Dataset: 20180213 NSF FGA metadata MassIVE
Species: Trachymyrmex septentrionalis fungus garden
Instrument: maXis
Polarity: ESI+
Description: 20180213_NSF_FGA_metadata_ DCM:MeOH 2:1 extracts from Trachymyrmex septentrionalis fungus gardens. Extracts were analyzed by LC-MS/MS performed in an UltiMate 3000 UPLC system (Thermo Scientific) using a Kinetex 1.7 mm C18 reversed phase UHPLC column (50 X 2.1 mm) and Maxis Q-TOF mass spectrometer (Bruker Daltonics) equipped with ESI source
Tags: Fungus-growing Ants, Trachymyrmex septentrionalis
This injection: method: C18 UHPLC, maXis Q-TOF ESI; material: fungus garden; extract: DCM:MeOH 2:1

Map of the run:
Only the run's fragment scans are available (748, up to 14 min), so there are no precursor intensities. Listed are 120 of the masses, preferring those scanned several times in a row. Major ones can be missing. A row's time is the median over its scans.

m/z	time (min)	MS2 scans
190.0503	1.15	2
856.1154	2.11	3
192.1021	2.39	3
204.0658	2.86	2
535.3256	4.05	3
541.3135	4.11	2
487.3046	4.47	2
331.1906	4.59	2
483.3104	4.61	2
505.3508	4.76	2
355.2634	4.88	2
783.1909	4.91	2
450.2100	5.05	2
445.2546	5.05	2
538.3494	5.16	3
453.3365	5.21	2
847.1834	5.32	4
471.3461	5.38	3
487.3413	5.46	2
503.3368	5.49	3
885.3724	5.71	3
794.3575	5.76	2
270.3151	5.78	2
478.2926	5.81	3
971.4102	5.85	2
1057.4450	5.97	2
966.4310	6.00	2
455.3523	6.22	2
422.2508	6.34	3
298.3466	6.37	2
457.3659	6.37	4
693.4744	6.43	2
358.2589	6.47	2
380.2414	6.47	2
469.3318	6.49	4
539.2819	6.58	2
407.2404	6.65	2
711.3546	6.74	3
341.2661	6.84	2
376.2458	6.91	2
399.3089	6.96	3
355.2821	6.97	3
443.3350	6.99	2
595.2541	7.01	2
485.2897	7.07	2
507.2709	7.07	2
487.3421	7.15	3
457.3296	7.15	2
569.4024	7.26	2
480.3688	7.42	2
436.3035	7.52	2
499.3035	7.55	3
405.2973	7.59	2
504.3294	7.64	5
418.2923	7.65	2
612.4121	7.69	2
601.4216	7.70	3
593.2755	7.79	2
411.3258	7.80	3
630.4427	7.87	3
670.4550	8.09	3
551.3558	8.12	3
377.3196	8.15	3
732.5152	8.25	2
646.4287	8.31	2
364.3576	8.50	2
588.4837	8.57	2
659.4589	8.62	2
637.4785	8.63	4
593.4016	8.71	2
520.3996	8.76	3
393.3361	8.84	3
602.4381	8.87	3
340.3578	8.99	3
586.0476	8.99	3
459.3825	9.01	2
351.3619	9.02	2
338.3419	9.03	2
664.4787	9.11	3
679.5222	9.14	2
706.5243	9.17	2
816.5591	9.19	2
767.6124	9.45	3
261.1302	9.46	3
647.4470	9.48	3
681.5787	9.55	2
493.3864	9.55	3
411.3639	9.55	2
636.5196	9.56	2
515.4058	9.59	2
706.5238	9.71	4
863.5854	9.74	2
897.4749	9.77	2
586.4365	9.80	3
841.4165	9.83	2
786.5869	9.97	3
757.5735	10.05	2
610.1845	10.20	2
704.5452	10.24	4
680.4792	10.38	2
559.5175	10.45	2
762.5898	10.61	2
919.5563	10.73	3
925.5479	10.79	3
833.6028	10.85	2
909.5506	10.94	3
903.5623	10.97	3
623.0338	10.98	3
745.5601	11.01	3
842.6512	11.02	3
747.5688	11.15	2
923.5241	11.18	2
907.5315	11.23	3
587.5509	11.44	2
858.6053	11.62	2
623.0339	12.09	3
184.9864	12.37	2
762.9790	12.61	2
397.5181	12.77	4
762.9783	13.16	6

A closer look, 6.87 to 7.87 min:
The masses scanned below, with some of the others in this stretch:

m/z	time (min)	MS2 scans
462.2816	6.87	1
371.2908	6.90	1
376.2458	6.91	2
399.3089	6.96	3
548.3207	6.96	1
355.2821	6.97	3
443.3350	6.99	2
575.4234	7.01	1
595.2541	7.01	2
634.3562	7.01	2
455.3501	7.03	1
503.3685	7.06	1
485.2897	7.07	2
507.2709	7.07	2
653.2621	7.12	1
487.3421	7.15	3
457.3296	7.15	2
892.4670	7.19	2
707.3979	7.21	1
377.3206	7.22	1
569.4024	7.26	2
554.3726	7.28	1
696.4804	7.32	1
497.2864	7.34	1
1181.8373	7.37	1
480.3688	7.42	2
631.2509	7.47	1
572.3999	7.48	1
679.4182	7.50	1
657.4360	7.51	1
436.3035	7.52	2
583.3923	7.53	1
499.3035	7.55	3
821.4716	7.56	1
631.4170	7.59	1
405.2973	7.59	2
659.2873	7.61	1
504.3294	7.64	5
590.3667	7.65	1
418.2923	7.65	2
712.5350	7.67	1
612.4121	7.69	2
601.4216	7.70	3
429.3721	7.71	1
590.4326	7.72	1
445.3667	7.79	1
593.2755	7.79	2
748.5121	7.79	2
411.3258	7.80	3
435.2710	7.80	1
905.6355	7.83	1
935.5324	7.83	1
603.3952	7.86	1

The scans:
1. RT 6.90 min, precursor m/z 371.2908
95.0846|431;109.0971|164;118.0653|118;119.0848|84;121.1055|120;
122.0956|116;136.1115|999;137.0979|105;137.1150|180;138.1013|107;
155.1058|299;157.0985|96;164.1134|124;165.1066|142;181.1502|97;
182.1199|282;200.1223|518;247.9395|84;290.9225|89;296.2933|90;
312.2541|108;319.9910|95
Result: Composition C20H39N2O4+; not identified further.
Peak formulas, by exact mass: 95.0846 = C7H11+; 118.0653 = C8H8N+; 119.0848 = C9H11+; 122.0956 = C8H12N+; 136.1115 = C9H14N+; 155.1058 = C9H15O2+; 296.2933 = C19H38NO+; 312.2541 = C18H34NO3+

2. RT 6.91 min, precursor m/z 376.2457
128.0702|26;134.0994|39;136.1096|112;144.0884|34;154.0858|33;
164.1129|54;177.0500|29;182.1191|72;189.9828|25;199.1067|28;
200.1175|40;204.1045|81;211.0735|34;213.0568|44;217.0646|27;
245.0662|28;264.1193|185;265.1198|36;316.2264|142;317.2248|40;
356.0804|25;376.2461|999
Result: Best ion formula, uncertain: C20H35NNaO4+. A better scan would help confirm this.

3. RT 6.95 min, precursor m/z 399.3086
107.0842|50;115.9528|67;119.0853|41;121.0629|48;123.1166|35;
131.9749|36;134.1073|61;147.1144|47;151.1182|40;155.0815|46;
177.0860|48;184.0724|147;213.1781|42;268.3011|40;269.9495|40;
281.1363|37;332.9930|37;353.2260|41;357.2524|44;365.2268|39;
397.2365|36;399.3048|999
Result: Fragments with one fitting formula: 123.1166 C9H15+, 119.0853 C9H11+. No confident formula. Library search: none.

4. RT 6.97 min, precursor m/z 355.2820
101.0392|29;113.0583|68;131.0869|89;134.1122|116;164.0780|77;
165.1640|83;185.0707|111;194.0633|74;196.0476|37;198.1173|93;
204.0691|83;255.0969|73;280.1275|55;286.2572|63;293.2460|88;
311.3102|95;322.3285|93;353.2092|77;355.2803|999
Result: Best ion formula, uncertain: C21H39O4+. A better scan would help confirm this.

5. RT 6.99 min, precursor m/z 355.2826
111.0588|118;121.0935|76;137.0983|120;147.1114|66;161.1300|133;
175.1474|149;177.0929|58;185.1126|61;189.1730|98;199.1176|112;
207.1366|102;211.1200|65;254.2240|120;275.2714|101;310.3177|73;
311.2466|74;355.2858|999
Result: Composition C21H39O4+; not identified further. A better scan would help confirm this.

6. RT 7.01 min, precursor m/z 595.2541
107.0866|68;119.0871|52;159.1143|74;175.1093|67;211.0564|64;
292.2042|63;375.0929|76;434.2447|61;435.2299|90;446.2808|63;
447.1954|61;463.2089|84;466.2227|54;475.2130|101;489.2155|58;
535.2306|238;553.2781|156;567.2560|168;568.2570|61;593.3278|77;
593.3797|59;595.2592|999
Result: Precursor loses CO to 567.2560, C2H4O2 to 535.2306, C5H8O4 to 463.2089. Fragments with one fitting formula: 107.0866 C8H11+. No confident formula. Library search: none.

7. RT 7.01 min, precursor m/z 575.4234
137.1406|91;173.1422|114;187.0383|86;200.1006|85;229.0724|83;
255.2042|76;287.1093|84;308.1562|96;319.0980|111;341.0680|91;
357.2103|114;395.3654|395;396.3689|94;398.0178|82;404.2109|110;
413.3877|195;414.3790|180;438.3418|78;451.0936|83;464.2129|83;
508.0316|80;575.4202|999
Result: No confident formula. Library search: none.

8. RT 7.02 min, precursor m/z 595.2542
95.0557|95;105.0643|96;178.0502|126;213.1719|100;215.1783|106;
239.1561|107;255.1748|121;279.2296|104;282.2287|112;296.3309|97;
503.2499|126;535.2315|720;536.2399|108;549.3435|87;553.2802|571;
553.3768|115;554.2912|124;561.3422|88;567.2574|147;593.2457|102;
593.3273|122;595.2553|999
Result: Precursor loses CO to 567.2574, C2H4O2 to 535.2315. Fragments with one fitting formula: 105.0643 C3H9N2O2+. No confident formula. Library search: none.

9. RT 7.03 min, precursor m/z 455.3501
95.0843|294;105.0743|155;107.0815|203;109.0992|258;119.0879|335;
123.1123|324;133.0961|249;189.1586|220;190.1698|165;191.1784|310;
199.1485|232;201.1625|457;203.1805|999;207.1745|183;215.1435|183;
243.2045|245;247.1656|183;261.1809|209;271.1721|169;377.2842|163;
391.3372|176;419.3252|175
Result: Likely formula C30H46O3 ([M+H]+, ion C30H47O3+). Much of the strong signal is not assigned to this ion.

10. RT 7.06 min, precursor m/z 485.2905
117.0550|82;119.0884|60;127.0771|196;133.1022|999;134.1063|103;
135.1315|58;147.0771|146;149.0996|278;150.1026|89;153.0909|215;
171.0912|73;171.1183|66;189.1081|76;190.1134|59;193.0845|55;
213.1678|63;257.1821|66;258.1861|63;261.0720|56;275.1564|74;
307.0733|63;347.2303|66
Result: Likely CCCc1ccc(C2OC(C(O)CO)C3OC(c4ccc(CCC)cc4)OC(CCC)C3O2)cc1 (C29H40O6, [M+H]+).
Candidates for C29H40O6 [M+H]+, with the chance of each: 0.83 CCCc1ccc(C2OC(C(O)CO)C3OC(c4ccc(CCC)cc4)OC(CCC)C3O2)cc1; 0.17 none of these
Peak formulas, by exact mass: 117.0550 = C5H9O3+; 133.1022 = C10H13+; 153.0909 = C9H13O2+; 193.0845 = C11H13O3+

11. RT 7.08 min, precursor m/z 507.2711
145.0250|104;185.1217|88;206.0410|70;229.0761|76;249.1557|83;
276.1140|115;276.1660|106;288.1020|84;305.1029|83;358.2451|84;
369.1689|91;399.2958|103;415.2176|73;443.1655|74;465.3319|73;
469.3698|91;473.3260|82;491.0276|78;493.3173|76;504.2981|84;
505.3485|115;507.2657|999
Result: Comes out with scan 10, and the two masses fit one molecule, C29H40O6, as [M+H]+ there and [M+Na]+ here. So this ion is probably C29H40NaO6+.

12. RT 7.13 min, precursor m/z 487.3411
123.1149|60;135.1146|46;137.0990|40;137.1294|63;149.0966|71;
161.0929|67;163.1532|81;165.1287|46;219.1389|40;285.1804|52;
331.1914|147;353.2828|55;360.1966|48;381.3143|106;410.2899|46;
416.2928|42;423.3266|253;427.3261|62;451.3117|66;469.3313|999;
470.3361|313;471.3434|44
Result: Likely formula C30H46O5 ([M+H]+, ion C30H47O5+).
Peak formulas, by exact mass: 149.0966 = C10H13O+; 331.1914 = C20H27O4+; 353.2828 = C25H37O+; 381.3143 = C27H41O+; 423.3266 = C29H43O2+; 469.3313 = C30H45O4+

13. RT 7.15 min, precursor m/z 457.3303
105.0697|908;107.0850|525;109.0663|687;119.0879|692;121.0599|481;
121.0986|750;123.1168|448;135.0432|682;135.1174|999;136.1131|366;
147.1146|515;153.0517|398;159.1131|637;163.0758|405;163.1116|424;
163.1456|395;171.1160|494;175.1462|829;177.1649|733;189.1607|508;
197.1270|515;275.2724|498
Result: Composition C29H45O4+; not identified further.

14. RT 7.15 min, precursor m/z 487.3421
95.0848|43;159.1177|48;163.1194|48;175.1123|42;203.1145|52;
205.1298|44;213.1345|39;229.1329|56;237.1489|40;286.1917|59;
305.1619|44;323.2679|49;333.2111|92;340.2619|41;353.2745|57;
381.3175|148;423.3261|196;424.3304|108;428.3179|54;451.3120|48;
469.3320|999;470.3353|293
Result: Best ion formula, uncertain: C30H47O5+.
Candidates for C30H46O5 [M+H]+, with the chance of each: 0.21 Quillaic acid, CC1(C)CCC2(C(=O)O)C(O)CC3(C)C(=CCC4C5(C)CCC(O)C(C)(C=O)C5CCC43C)C2C1; 0.04 actinidic acid, C=C1CCC2(C(=O)O)CCC3(C)C(=CCC4C5(C)CC(O)C(O)C(C)(CO)C5CCC43C)C2C1C; 0.75 none of these
Peak formulas, by exact mass: 95.0848 = C7H11+; 159.1177 = C12H15+; 175.1123 = C12H15O+; 381.3175 = C27H41O+; 423.3261 = C29H43O2+; 469.3320 = C30H45O4+

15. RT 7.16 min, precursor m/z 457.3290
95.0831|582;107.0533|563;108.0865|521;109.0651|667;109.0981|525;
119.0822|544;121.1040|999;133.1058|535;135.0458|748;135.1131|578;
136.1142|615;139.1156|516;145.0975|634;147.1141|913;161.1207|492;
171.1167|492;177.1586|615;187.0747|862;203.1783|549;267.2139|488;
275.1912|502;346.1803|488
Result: Composition C29H45O4+; not identified further. A better scan would help confirm this. Much of the strong signal is not assigned to this ion.

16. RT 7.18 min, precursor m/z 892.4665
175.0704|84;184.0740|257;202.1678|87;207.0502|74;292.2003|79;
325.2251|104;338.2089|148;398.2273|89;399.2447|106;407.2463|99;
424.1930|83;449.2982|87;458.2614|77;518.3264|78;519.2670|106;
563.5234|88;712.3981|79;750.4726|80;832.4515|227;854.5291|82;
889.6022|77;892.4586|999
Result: Precursor loses C6H12O6 to 712.3981. No confident formula. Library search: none.

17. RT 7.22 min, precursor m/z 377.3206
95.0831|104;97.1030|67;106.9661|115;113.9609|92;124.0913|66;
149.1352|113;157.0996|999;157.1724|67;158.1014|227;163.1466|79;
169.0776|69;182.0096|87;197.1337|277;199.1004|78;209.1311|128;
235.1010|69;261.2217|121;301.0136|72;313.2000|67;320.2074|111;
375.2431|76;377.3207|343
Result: Best ion formula, uncertain: C28H41+. A better scan would help confirm this.
Peak formulas, by exact mass: 157.0996 = C12H13+; 163.1466 = C12H19+; 197.1337 = C15H17+; 209.1311 = C16H17+; 377.3207 = precursor

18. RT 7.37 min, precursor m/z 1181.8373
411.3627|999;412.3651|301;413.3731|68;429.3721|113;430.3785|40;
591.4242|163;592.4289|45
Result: Composition C70H117O14+; not identified further.
Peak formulas, by exact mass: 411.3627 = C29H47O+; 429.3721 = C29H49O2+

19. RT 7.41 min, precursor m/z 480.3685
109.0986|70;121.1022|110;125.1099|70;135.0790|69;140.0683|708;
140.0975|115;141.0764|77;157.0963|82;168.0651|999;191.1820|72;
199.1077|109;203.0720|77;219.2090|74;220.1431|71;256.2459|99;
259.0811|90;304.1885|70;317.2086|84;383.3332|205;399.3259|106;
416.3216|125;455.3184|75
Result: Best ion formula, uncertain: C28H50NO5+.
Peak formulas, by exact mass: 121.1022 = C9H13+; 135.0790 = C9H11O+; 168.0651 = C8H10NO3+; 219.2090 = C16H27+; 383.3332 = C27H43O+; 399.3259 = C27H43O2+

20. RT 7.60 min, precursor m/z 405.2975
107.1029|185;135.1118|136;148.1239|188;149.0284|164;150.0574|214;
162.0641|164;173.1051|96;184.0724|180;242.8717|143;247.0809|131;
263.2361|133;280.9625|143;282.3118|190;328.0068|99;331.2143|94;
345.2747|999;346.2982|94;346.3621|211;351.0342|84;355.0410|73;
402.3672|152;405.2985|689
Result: Precursor loses C2H4O2 to 345.2747. Fragments with one fitting formula: 135.1118 C5H15N2O2+. No confident formula. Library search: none.

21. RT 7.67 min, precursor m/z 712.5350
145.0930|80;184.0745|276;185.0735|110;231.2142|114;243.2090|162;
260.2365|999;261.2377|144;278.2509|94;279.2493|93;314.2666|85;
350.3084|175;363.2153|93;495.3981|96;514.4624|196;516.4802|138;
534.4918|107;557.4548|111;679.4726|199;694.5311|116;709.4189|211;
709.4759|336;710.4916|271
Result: Composition C40H74NO9+; not identified further.

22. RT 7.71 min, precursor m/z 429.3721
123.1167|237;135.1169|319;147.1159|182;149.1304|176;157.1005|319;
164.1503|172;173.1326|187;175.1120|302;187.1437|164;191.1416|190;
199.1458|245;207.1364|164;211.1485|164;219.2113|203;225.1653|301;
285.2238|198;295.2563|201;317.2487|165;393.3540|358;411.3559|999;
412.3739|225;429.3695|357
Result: Best ion formula, uncertain: C29H49O2+.

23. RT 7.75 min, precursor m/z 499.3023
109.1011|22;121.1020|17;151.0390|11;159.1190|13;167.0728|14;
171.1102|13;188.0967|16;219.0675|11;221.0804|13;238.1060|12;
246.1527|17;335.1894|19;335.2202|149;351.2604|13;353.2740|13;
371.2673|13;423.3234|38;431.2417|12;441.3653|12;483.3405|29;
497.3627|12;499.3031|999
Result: Fragments with one fitting formula: 121.1020 C9H13+, 109.1011 C8H13+. No confident formula. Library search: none.

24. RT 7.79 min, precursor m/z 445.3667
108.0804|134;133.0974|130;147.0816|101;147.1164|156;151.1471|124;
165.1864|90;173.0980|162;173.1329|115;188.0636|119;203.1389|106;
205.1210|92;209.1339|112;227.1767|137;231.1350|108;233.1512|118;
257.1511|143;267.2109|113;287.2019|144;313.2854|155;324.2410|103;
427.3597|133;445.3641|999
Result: Best ion formula, uncertain: C29H49O3+. A better scan would help confirm this.

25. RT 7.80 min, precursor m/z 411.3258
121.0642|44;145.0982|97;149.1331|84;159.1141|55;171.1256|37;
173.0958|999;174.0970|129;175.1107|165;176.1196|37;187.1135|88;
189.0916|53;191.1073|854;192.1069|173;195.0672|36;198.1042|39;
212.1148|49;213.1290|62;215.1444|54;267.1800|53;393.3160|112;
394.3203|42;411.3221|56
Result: Composition C28H43O2+; not identified further.
Peak formulas, by exact mass: 121.0642 = C8H9O+; 149.1331 = C11H17+; 173.0958 = C12H13O+; 175.1107 = C12H15O+; 189.0916 = C12H13O2+; 191.1073 = C12H15O2+; 215.1444 = C15H19O+; 393.3160 = C28H41O+; 411.3221 = precursor

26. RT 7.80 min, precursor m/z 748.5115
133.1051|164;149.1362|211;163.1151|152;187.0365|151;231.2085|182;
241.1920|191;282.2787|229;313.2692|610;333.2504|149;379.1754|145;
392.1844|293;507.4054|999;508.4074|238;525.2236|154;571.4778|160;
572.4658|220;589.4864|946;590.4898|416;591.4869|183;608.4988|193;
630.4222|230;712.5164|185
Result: Best ion formula, uncertain: C39H75NO10P+.
Peak formulas, by exact mass: 187.0365 = C4H12O6P+; 231.2085 = C17H27+; 282.2787 = C18H36NO+; 379.1754 = C20H27O7+; 507.4054 = C31H55O5+; 572.4658 = C36H62NO4+; 589.4864 = C37H65O5+; 591.4869 = C37H68O3P+; 608.4988 = C33H71NO6P+

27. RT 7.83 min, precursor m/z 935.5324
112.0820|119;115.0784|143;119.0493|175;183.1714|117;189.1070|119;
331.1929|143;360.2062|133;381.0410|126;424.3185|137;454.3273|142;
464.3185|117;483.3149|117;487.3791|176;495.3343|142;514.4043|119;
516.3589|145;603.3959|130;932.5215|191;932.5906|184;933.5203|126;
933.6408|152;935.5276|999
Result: Best ion formula, uncertain: C48H80NaO16+. This ion alone may not settle the call.
Peak formulas, by exact mass: 119.0493 = C8H7O+; 483.3149 = C23H47O10+; 487.3791 = C31H51O4+; 495.3343 = C28H47O7+

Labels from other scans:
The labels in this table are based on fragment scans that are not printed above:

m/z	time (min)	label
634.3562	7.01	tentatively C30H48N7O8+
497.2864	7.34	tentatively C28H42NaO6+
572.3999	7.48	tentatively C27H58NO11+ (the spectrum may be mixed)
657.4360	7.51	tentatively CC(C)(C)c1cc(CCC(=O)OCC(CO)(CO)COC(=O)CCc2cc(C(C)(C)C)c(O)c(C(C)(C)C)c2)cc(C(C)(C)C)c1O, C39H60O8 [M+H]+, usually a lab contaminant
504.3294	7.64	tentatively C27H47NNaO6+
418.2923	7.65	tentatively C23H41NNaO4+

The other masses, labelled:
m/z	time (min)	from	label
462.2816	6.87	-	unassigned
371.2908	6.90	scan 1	C20H39N2O4+
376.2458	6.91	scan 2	tentatively C20H35NNaO4+
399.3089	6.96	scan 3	unassigned
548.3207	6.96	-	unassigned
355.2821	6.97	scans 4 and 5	tentatively C21H39O4+
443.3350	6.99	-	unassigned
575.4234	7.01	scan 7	unassigned
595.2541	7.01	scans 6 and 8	unassigned
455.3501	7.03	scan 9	probably C30H46O3 [M+H]+ (the spectrum may be mixed)
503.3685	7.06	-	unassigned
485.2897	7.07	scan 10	likely CCCc1ccc(C2OC(C(O)CO)C3OC(c4ccc(CCC)cc4)OC(CCC)C3O2)cc1, C29H40O6 [M+H]+
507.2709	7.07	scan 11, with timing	probably [M+Na]+ of the molecule that gives 485.2897 (C29H40O6)
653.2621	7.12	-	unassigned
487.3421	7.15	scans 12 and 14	probably C30H46O5 [M+H]+
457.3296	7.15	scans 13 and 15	probably C29H45O4+
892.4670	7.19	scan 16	unassigned
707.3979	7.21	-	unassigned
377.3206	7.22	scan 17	tentatively C28H41+
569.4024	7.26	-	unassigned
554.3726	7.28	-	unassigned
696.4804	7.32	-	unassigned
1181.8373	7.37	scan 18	C70H117O14+
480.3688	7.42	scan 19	tentatively C28H50NO5+
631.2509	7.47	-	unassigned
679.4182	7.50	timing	probably [M+Na]+ of the molecule that gives 657.4360 (C39H60O8), usually a lab contaminant
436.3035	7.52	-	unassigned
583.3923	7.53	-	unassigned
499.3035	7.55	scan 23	unassigned
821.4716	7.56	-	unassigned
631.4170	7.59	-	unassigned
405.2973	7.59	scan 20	unassigned
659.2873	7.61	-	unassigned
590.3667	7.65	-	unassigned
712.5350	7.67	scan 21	probably C40H74NO9+
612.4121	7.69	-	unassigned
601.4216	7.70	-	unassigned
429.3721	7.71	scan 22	tentatively C29H49O2+
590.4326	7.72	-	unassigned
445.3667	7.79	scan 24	tentatively C29H49O3+
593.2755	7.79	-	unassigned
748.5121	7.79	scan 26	tentatively C39H75NO10P+
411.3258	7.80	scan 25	C28H43O2+
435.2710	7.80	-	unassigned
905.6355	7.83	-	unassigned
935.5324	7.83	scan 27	tentatively C48H80NaO16+
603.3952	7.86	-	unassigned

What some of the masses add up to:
- At 7.07 min, 2 masses probably come from one molecule, likely CCCc1ccc(C2OC(C(O)CO)C3OC(c4ccc(CCC)cc4)OC(CCC)C3O2)cc1 (C29H40O6): 485.2897 [M+H]+ and 507.2709 [M+Na]+.
- At 7.51 min, 2 masses probably come from one molecule, tentatively CC(C)(C)c1cc(CCC(=O)OCC(CO)(CO)COC(=O)CCc2cc(C(C)(C)C)c(O)c(C(C)(C)C)c2)cc(C(C)(C)C)c1O (C39H60O8), usually a lab contaminant: 657.4360 [M+H]+ and 679.4182 [M+Na]+.